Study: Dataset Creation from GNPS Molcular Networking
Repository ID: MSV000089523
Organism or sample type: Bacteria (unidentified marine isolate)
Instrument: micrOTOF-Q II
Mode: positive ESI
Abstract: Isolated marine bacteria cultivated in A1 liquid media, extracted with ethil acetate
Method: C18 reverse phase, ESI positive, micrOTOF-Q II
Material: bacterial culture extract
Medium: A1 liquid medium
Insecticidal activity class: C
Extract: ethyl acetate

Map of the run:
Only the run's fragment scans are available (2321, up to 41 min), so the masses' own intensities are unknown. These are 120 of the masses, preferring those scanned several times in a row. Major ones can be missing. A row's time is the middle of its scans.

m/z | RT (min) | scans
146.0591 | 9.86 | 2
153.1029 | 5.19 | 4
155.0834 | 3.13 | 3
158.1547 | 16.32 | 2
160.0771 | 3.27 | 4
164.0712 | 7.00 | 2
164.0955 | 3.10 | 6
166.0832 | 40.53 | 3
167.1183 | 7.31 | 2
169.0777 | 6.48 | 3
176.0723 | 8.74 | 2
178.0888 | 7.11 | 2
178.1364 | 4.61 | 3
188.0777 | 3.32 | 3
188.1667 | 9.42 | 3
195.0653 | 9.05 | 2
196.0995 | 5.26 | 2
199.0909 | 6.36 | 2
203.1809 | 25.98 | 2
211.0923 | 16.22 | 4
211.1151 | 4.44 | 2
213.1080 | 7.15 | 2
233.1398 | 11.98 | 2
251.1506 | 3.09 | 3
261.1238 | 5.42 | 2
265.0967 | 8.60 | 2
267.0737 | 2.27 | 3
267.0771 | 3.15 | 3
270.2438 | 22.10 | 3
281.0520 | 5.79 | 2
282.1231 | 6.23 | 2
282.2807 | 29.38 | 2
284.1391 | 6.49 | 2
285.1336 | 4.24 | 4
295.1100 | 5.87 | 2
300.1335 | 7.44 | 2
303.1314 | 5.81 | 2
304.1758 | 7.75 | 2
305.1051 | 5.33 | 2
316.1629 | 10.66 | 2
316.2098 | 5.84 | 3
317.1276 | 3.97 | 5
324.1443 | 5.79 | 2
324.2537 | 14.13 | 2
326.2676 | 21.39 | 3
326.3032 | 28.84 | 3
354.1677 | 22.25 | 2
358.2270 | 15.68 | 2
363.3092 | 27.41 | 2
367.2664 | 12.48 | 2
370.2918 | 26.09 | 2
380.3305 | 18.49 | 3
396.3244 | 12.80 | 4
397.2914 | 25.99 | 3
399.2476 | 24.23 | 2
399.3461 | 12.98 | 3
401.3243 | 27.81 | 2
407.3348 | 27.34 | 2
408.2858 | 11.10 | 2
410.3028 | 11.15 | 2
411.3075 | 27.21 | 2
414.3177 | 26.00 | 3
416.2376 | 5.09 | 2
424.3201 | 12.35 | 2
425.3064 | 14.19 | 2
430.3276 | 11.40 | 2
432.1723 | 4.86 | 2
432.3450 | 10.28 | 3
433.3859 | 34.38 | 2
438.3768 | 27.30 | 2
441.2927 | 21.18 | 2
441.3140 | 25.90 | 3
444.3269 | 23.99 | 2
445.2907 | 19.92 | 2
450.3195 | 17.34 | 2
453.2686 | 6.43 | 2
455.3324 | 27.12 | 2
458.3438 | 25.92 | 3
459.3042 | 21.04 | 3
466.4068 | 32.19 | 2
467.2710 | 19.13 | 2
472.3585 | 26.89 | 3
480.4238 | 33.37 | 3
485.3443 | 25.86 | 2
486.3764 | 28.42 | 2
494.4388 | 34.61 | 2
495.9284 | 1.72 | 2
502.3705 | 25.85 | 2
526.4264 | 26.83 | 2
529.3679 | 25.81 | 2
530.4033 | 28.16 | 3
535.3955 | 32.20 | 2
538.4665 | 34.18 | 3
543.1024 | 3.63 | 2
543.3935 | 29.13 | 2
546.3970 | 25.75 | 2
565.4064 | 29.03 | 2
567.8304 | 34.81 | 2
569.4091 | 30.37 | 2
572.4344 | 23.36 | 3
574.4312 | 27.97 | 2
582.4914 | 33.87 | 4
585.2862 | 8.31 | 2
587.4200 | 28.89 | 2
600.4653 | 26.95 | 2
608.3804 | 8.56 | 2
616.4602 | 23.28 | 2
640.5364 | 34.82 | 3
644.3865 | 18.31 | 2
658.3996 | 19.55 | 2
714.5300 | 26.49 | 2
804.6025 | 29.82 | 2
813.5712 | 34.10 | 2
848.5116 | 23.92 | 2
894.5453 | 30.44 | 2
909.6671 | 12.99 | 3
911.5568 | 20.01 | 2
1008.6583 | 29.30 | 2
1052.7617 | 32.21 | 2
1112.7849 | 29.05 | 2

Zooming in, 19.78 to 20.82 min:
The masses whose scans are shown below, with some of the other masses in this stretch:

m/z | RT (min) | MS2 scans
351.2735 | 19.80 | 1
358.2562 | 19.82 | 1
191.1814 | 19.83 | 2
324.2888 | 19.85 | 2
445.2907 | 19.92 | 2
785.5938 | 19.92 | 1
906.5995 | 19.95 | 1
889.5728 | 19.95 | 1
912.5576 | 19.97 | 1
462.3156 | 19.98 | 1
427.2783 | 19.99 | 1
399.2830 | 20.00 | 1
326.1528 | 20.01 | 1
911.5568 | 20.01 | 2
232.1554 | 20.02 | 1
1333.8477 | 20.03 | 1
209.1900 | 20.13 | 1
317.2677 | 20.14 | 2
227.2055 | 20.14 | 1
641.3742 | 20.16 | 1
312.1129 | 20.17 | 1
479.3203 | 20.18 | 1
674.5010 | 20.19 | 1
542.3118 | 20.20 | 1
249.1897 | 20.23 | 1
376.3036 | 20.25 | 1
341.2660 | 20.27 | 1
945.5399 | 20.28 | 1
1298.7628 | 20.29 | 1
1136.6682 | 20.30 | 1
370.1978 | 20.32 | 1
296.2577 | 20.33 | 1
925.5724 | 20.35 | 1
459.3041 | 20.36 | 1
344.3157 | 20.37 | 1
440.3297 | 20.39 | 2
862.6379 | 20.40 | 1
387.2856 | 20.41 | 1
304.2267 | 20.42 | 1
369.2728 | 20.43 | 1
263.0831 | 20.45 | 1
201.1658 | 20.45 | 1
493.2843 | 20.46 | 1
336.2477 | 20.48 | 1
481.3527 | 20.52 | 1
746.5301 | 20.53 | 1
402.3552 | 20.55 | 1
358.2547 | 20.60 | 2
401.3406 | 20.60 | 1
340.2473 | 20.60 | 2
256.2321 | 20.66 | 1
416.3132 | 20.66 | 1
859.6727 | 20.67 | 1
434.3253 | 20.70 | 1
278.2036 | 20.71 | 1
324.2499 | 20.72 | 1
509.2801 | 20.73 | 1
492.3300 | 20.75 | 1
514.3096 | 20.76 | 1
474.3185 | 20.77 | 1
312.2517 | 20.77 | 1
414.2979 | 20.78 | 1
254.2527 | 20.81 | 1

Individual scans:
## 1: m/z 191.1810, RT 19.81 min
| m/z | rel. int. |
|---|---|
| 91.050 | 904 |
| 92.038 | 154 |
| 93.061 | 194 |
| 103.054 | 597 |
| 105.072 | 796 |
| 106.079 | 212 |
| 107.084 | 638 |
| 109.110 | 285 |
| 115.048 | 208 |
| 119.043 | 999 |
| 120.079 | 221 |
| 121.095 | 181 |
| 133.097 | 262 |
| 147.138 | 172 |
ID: No annotation.

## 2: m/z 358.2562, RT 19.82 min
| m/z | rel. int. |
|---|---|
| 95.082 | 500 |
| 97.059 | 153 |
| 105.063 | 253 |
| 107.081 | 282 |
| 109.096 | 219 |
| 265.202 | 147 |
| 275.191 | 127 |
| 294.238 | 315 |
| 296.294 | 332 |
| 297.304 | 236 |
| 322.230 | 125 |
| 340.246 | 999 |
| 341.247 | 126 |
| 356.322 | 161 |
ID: Losses from the precursor: H2O to 340.246, 2 H2O to 322.230, CH2O2 + H2O to 294.238.

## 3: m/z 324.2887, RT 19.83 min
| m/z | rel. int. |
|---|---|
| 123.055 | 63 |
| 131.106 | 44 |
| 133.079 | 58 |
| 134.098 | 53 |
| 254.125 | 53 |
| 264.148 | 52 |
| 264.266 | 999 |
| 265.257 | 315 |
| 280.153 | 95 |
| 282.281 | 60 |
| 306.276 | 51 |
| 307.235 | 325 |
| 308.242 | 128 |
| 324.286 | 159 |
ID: Tentative composition C20H38NO2+. Confidence 0.84.
Fragment ions: 131.106 C7H15O2+ (C13H23N lost); 264.266 C18H34N+ (C2H4O2 lost); 306.276 C20H36NO+ (H2O lost); 324.286 precursor

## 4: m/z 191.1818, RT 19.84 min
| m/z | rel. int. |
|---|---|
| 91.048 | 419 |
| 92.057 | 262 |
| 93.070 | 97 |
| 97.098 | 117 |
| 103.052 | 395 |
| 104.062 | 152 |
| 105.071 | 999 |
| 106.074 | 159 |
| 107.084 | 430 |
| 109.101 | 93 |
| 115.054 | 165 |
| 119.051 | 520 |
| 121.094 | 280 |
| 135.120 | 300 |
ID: Losses from the precursor: C4H8 to 135.120. Low-mass fragments fit 109.101 C8H13+.

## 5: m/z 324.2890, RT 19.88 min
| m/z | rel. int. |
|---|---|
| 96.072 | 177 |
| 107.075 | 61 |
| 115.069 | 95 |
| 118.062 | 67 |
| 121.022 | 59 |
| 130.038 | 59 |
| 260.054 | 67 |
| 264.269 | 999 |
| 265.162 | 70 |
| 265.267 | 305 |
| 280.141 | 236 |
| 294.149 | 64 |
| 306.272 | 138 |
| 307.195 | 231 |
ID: Tentatively the lipid Cer 20:1;O2 (C20H39NO3, [M+H-H2O]+).

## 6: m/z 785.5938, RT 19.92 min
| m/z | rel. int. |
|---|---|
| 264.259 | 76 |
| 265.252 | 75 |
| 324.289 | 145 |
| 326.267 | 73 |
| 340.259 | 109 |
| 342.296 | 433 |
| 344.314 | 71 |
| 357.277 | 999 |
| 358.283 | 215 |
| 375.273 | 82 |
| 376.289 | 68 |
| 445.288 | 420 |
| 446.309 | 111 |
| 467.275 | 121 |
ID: Composition C48H81O8+; not identified further. This scan alone may not settle the call. Confidence 0.95.
Fragment ions: 265.252 C18H33O+; 357.277 C24H37O2+; 375.273 C20H39O6+; 445.288 C27H41O5+

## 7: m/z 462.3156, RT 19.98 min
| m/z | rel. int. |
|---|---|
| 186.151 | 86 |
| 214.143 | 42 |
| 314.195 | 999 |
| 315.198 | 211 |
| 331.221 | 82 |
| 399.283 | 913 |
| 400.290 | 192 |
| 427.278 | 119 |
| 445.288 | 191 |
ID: Losses from the precursor: NH3 to 445.288, H2O + NH3 to 427.278.

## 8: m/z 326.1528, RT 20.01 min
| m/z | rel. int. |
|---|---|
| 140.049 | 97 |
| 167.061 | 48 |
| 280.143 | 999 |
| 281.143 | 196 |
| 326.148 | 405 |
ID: Likely formula C18H19N3O3 ([M+H]+, ion C18H20N3O3+). Confidence 1.00.
Structure candidates for C18H19N3O3 [M+H]+, most likely first: 9% CC(C)CC(NC(=O)c1cc2c(cn1)[nH]c1ccccc12)C(=O)O; 5% CCC(C)C(NC(=O)c1cc2c(cn1)[nH]c1ccccc12)C(=O)O; 86% not listed
Fragment ions: 140.049 C10H6N+ (C8H14N2O3 lost); 167.061 C11H7N2+ (C7H13NO3 lost); 280.143 C17H18N3O+ (CH2O2 lost); 326.148 precursor

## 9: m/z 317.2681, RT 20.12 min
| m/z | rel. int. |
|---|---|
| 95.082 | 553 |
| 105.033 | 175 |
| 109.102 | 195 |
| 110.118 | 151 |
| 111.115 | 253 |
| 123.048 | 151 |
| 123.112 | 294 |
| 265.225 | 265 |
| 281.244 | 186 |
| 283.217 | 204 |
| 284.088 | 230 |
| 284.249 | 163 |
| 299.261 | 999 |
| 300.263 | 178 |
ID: Tentative composition C18H37O4+. Possibly formed in the source. Much of the strong signal is not assigned to this ion.

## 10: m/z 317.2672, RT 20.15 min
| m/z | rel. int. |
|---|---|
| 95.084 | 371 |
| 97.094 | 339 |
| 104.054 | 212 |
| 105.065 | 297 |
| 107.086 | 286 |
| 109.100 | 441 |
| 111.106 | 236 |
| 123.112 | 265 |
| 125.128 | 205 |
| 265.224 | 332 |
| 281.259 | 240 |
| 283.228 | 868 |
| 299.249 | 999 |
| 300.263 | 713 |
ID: Tentative composition C18H37O4+. This scan alone may not settle the call. Much of the strong signal is not assigned to this ion.

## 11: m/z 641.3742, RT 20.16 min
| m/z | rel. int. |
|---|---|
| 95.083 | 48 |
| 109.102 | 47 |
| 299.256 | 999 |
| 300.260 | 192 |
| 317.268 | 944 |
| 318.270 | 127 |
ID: Likely formula C30H56O14 ([M+H]+, ion C30H57O14+). Confidence 0.97.
Fragment ions: 109.102 C8H13+; 299.256 C18H35O3+; 317.268 C18H37O4+

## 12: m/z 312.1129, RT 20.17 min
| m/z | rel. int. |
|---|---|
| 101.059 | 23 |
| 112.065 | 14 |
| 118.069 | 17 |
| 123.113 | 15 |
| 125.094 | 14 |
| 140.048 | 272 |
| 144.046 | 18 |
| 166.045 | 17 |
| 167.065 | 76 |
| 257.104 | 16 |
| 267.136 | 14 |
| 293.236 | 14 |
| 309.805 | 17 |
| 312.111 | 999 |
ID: No annotation.

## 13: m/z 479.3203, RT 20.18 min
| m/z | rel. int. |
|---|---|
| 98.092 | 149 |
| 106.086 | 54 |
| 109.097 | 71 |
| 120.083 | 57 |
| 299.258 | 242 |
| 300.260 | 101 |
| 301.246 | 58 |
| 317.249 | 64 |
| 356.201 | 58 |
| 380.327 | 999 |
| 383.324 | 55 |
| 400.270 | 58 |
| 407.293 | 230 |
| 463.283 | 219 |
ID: Losses from the precursor: C6H12O6 to 299.258. Low-mass fragments fit 106.086 C4H12NO2+.

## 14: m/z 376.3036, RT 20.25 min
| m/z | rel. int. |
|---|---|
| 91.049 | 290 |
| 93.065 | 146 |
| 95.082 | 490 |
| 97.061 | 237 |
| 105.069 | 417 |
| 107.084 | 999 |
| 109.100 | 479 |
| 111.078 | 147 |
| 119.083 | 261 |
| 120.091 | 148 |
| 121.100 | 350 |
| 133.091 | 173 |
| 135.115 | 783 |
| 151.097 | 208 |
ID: Tentative composition C20H42NO5+. Confidence 0.59.
Fragment ions: 105.069 C8H9+; 107.084 C8H11+; 109.100 C8H13+; 111.078 C7H11O+; 119.083 C9H11+; 121.100 C9H13+; 135.115 C10H15+; 151.097 C6H15O4+

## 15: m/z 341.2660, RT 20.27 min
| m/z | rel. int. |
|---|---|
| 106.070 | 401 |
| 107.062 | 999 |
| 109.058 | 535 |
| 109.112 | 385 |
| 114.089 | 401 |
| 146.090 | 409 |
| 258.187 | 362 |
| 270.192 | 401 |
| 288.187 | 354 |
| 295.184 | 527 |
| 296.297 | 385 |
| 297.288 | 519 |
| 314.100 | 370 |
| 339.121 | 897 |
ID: Low-mass fragments fit 146.090 C5H12N3O2+.

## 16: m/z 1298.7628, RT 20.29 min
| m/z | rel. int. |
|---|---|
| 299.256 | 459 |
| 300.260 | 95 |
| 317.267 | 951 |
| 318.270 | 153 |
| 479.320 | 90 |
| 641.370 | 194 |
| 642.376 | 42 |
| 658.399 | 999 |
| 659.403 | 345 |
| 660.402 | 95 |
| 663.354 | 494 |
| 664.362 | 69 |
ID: Composition C60H116NO28+; not identified further. This ion alone may not settle the call. Much of the strong signal is not assigned to this ion.

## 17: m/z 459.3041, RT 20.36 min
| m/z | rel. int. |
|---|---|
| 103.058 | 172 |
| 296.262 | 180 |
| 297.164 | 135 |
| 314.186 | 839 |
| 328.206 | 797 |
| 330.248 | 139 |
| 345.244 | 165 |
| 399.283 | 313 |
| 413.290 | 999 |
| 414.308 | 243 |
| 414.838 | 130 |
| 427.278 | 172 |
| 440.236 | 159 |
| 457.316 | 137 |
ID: Losses from the precursor: CH4O to 427.278, C2H4O2 to 399.283.

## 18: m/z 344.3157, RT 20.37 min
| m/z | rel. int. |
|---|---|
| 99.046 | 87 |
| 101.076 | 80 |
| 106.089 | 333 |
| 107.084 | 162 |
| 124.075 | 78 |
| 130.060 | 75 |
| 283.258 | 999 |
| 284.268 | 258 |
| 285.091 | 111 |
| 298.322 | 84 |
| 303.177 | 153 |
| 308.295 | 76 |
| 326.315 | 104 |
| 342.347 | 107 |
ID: Tentative composition C20H42NO3+. Much of the strong signal is not assigned to this ion.

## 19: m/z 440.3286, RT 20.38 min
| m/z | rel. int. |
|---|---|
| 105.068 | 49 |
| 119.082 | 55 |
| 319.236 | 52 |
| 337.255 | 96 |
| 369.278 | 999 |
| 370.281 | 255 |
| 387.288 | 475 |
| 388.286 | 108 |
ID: Candidate ion formulas, none certain: C27H42N3O2+ 0.15.

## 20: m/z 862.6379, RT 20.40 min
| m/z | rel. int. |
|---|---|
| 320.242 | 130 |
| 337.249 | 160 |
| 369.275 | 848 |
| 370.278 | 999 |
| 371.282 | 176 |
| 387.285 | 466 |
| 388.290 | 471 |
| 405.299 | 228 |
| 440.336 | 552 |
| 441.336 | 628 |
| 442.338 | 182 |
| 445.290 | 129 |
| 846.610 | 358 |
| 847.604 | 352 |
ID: Composition C50H88NO10+; not identified further. This ion alone may not settle the call. Confidence 0.95.
Fragment ions: 320.242 C16H34NO5+; 337.249 C24H33O+; 369.275 C25H37O2+; 387.285 C25H39O3+; 405.299 C25H41O4+; 440.336 C25H46NO5+; 441.336 C29H45O3+; 846.610 C49H84NO10+ (CH4 lost)

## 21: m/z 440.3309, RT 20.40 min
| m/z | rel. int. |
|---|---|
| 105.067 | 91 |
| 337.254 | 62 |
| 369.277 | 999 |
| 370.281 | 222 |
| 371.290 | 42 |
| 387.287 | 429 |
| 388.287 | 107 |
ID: Likely formula C25H42O5 ([M+NH4]+, ion C25H46NO5+). Confidence 0.97.
Structure candidates for C25H42O5 [M+NH4]+, most likely first: 7% Homocholic acid, CC(CCCC(=O)O)C1CCC2C3C(O)CC4CC(O)CCC4(C)C3CC(O)C12C; 6% 7-Methyl-cholic acid, CC(CCC(=O)O)C1CCC2C3C(CC(O)C12C)C1(C)CCC(O)CC1CC3(C)O; 6% Cholic Acid, Methyl Ester, COC(=O)CCC(C)C1CCC2C3C(O)CC4CC(O)CCC4(C)C3CC(O)C12C; 4% COC(=O)CCC(C)C1CC(O)C2C3C(O)CC4CC(O)CCC4(C)C3CCC12C; 77% not listed
Fragment ions: 337.254 C24H33O+; 369.277 C25H37O2+; 387.287 C25H39O3+ (2 H2O + NH3 lost)

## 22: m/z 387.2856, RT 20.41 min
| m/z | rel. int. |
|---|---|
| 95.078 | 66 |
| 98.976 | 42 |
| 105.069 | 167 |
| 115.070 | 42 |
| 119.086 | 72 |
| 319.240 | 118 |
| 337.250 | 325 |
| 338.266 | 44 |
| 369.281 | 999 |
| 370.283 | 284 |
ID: Tentatively Cholic Acid, Methyl Ester, COC(=O)CCC(C)C1CCC2C3C(O)CC4CC(O)CCC4(C)C3CC(O)C12C or a related isomer (C25H42O5, [M+H-2H2O]+). Confidence 0.59.
Structure candidates, most likely first: 23% Cholic Acid, Methyl Ester, COC(=O)CCC(C)C1CCC2C3C(O)CC4CC(O)CCC4(C)C3CC(O)C12C as [M+H-2H2O]+; 6% COC(=O)CCC(C)C1CCC2C3C(O)CC4CC=CCC4(C)C3CC(O)C12C as [M+H-H2O]+; 71% not listed
Fragment ions: 105.069 C8H9+; 119.086 C9H11+; 319.240 C24H31+; 337.250 C24H33O+; 369.281 C25H37O2+ (H2O lost)

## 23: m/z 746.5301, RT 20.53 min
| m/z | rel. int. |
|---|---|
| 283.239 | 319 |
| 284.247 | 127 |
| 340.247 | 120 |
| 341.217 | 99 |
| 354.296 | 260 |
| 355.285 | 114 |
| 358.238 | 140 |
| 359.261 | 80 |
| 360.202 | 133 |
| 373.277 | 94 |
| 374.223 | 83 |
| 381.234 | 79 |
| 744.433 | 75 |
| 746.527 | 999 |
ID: Candidate ion formulas, none certain: C40H77NO9P+ 0.38.

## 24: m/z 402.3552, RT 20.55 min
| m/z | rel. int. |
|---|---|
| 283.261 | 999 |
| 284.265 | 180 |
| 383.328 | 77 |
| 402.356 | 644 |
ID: Tentatively 2-hexadecanoyloxyethyl-bis(2-hydroxyethyl)-methylazanium, CCCCCCCCCCCCCCCC(=O)OCC[N+](C)(CCO)CCO or a related isomer (C23H48NO4, [M]+). This scan alone may not settle the call. Confidence 0.62.
Fragment ions: 283.261 C18H35O2+ (C5H13NO2 lost); 402.356 precursor

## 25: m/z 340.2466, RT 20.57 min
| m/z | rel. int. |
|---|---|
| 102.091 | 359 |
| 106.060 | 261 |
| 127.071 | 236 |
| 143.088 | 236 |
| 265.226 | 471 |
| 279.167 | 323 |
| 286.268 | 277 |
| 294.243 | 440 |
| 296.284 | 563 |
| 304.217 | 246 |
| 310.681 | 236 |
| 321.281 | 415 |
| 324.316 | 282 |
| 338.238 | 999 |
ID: Unknown.

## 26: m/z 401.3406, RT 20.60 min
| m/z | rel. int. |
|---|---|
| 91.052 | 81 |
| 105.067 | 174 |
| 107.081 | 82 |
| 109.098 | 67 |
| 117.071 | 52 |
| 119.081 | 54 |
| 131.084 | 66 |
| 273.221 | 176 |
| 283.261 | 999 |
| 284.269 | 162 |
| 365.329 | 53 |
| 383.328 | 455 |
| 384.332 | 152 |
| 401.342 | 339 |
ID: Likely formula C27H44O2 ([M+H]+, ion C27H45O2+). This scan alone may not settle the call. Confidence 0.78.
Structure candidates for C27H44O2 [M+H]+, most likely first: 34% alfacalcidol, C=C1C(=CC=C2CCCC3(C)C2CCC3C(C)CCCC(C)C)CC(O)CC1O; 3% cholesta-5,7-dien-3beta,25-diol, CC(CCCC(C)(C)O)C1CCC2C3=CC=C4CC(O)CCC4(C)C3CCC21C; 3% CC(C)CCCC(C)C1CCC2C3=C(C(=O)CC21C)C1(C)CCC(O)CC1CC3; 60% not listed
Fragment ions: 117.071 C9H9+; 131.084 C10H11+; 273.221 C19H29O+ (C8H16O lost); 283.261 C18H35O2+ (C9H10 lost); 383.328 C27H43O+ (H2O lost); 401.342 precursor

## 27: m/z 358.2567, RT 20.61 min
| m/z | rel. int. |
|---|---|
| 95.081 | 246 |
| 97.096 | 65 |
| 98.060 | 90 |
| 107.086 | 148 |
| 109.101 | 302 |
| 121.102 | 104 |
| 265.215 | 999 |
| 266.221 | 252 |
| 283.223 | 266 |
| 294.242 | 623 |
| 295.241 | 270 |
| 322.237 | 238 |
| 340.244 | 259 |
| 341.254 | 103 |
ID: Candidate ion formulas, none certain: C19H36NO5+ 0.78; C17H37NNaO5+ 0.10. If right, neutral C19H35NO5, [M+H]+. Under C19H36NO5+: fragments: 340.244 C19H34NO4+, 322.237 C19H32NO3+, 294.242 C18H32NO2+, 283.223 C17H31O3+, 265.215 C17H29O2+, 121.102 C9H13+, 109.101 C8H13+, 107.086 C8H11+, 98.060 C5H8NO+. Losses from the precursor: H2O to 340.244, 2 H2O to 322.237, CH2O2 + H2O to 294.242, C2H5NO2 to 283.223.

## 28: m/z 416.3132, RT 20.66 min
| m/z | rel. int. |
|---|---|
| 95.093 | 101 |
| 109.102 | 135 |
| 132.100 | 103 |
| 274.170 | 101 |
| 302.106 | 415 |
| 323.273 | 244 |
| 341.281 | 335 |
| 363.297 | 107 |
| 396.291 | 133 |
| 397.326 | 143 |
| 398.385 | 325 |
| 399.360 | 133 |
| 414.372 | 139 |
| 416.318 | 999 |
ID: Losses from the precursor: C2H5NO2 to 341.281. Low-mass fragments fit 109.102 C8H13+.

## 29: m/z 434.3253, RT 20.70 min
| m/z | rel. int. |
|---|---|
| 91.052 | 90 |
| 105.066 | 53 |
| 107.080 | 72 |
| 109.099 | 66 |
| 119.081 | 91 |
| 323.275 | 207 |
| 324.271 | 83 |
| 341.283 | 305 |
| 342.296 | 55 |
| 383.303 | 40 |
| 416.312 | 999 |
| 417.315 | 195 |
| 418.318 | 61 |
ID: Formula C26H43NO4, ion [M+H]+. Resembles Glycolithocholic acid (CC(CCC(=O)NCC(=O)O)C1CCC2C3CCC4CC(O)CCC4(C)C3CCC12C) but not peak for peak; possibly an isomer.
Fragment ions: 323.275 C24H35+; 324.271 C23H34N+; 341.283 C24H37O+ (C2H7NO3 lost); 416.312 C26H42NO3+ (H2O lost)

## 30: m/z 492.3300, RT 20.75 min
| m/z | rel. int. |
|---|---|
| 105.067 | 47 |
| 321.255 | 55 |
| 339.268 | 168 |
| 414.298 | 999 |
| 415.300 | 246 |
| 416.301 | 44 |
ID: Likely formula C28H45NO6 ([M+H]+, ion C28H46NO6+). Confidence 0.98.
Structure candidates for C28H45NO6 [M+H]+, most likely first: 9% CC(=O)OC1CCC2(C)C(CCC3C2CC(O)C2(C)C(C(C)CCC(=O)NCC(=O)O)CCC32)C1 (in silico); 3% CC(=O)OC1CCC2(C)C(C1)CC(O)C1C2CCC2(C)C(C(C)CCC(=O)NCC(=O)O)CCC12 (in silico); 88% not listed
Fragment ions: 339.268 C24H35O+ (C4H11NO5 lost); 414.298 C26H40NO3+ (C2H6O3 lost)

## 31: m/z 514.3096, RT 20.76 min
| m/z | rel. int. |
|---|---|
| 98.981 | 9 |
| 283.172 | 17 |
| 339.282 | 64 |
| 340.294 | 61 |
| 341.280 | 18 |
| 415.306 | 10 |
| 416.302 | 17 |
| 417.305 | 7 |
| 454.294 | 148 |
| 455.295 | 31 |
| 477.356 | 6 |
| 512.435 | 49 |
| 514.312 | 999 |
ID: Comes out with scan 30, and together they fit one molecule, C28H45NO6, as [M+H]+ there and [M+Na]+ here. The ion is then C28H45NNaO6+.
Fragment ions: 339.282 C19H40NaO3+ (C9H5NO3 lost); 340.294 C22H39NNa+ (C6H6O6 lost); 416.302 C22H42NO6+ (C6H3Na lost); 514.312 precursor

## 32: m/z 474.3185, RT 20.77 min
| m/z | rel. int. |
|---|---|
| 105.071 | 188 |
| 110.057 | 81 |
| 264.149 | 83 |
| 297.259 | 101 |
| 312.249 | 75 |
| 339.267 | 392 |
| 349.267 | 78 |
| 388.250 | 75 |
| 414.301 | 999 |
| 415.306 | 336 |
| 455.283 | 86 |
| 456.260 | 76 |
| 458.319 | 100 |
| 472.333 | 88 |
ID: Elutes with scan 30, and together they fit one molecule, C28H45NO6, as [M+H]+ there and [M+H-H2O]+ here. That would make the ion C28H44NO5+.
Fragment ions: 105.071 C8H9+; 297.259 C22H33+ (C6H11NO5 lost); 312.249 C18H34NO3+ (C10H10O2 lost); 339.267 C24H35O+ (C4H9NO4 lost); 388.250 C23H34NO4+ (C5H10O lost); 414.301 C26H40NO3+ (C2H4O2 lost)

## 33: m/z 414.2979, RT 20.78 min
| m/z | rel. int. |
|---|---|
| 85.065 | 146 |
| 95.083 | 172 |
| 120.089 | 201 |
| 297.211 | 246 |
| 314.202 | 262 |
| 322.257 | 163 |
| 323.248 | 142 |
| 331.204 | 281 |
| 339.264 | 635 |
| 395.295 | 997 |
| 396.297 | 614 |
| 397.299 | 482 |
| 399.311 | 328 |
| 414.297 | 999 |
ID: Losses from the precursor: C2H5NO2 to 339.264.

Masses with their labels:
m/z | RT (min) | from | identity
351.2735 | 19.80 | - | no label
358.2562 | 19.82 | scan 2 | no label
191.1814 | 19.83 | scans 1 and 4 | no label
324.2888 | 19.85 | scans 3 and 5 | tentatively Cer 20:1;O2, C20H39NO3 [M+H-H2O]+
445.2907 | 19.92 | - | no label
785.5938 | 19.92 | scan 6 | probably C48H81O8+
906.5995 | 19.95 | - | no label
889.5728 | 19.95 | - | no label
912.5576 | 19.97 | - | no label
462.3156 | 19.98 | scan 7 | no label
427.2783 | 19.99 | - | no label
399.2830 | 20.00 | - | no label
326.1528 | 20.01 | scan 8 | probably C18H19N3O3 [M+H]+
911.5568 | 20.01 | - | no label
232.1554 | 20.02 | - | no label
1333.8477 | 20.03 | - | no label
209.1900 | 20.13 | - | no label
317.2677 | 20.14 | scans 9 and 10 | tentatively C18H37O4+ (the spectrum may be mixed)
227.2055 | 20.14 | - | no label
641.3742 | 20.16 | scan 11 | probably C30H56O14 [M+H]+
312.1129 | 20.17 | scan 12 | no label
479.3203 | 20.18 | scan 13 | no label
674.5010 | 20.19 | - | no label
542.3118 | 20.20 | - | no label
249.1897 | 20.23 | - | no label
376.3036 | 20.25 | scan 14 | tentatively C20H42NO5+
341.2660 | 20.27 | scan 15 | no label
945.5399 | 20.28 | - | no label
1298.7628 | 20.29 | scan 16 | probably C60H116NO28+ (the spectrum may be mixed)
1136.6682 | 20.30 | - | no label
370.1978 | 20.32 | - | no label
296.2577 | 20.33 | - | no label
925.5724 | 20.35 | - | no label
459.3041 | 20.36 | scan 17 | no label
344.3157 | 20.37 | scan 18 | tentatively C20H42NO3+ (the spectrum may be mixed)
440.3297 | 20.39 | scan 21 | probably C25H42O5 [M+NH4]+
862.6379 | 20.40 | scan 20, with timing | probably [2M+NH4]+ of the molecule that gives 387.2856 (tentatively Cholic Acid, Methyl Ester or an isomer)
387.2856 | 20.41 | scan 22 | tentatively Cholic Acid, Methyl Ester or an isomer, C25H42O5 [M+H-2H2O]+
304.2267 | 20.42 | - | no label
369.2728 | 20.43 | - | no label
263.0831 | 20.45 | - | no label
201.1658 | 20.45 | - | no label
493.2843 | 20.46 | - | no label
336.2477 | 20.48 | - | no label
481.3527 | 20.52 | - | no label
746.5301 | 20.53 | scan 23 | no label
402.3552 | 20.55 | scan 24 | tentatively 2-hexadecanoyloxyethyl-bis(2-hydroxyethyl)-methylazanium or an isomer, C23H48NO4 [M]+, usually a lab contaminant
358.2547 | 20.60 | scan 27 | no label
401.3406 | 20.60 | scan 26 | probably C27H44O2 [M+H]+
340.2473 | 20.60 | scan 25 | no label
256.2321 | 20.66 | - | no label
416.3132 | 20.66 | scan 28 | no label
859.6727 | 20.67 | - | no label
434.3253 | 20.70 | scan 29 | tentatively Glycolithocholic acid or an isomer, C26H43NO4 [M+H]+
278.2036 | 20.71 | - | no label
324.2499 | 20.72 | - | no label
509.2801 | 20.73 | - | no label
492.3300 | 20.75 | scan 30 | probably C28H45NO6 [M+H]+
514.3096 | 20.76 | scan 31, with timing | probably [M+Na]+ of the molecule that gives 492.3300 (C28H45NO6)
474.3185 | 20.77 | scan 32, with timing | probably [M+H-H2O]+ of the molecule that gives 492.3300 (C28H45NO6)
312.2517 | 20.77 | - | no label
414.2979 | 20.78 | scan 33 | no label
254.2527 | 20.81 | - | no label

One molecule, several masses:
- At 20.41 min, 2 masses probably come from one molecule, tentatively Cholic Acid, Methyl Ester or an isomer (C25H42O5): 387.2856 [M+H-2H2O]+ and 862.6379 [2M+NH4]+.
- At 20.75 min, 3 masses probably come from one molecule, C28H45NO6: 492.3300 [M+H]+, 514.3096 [M+Na]+ and 474.3185 [M+H-H2O]+.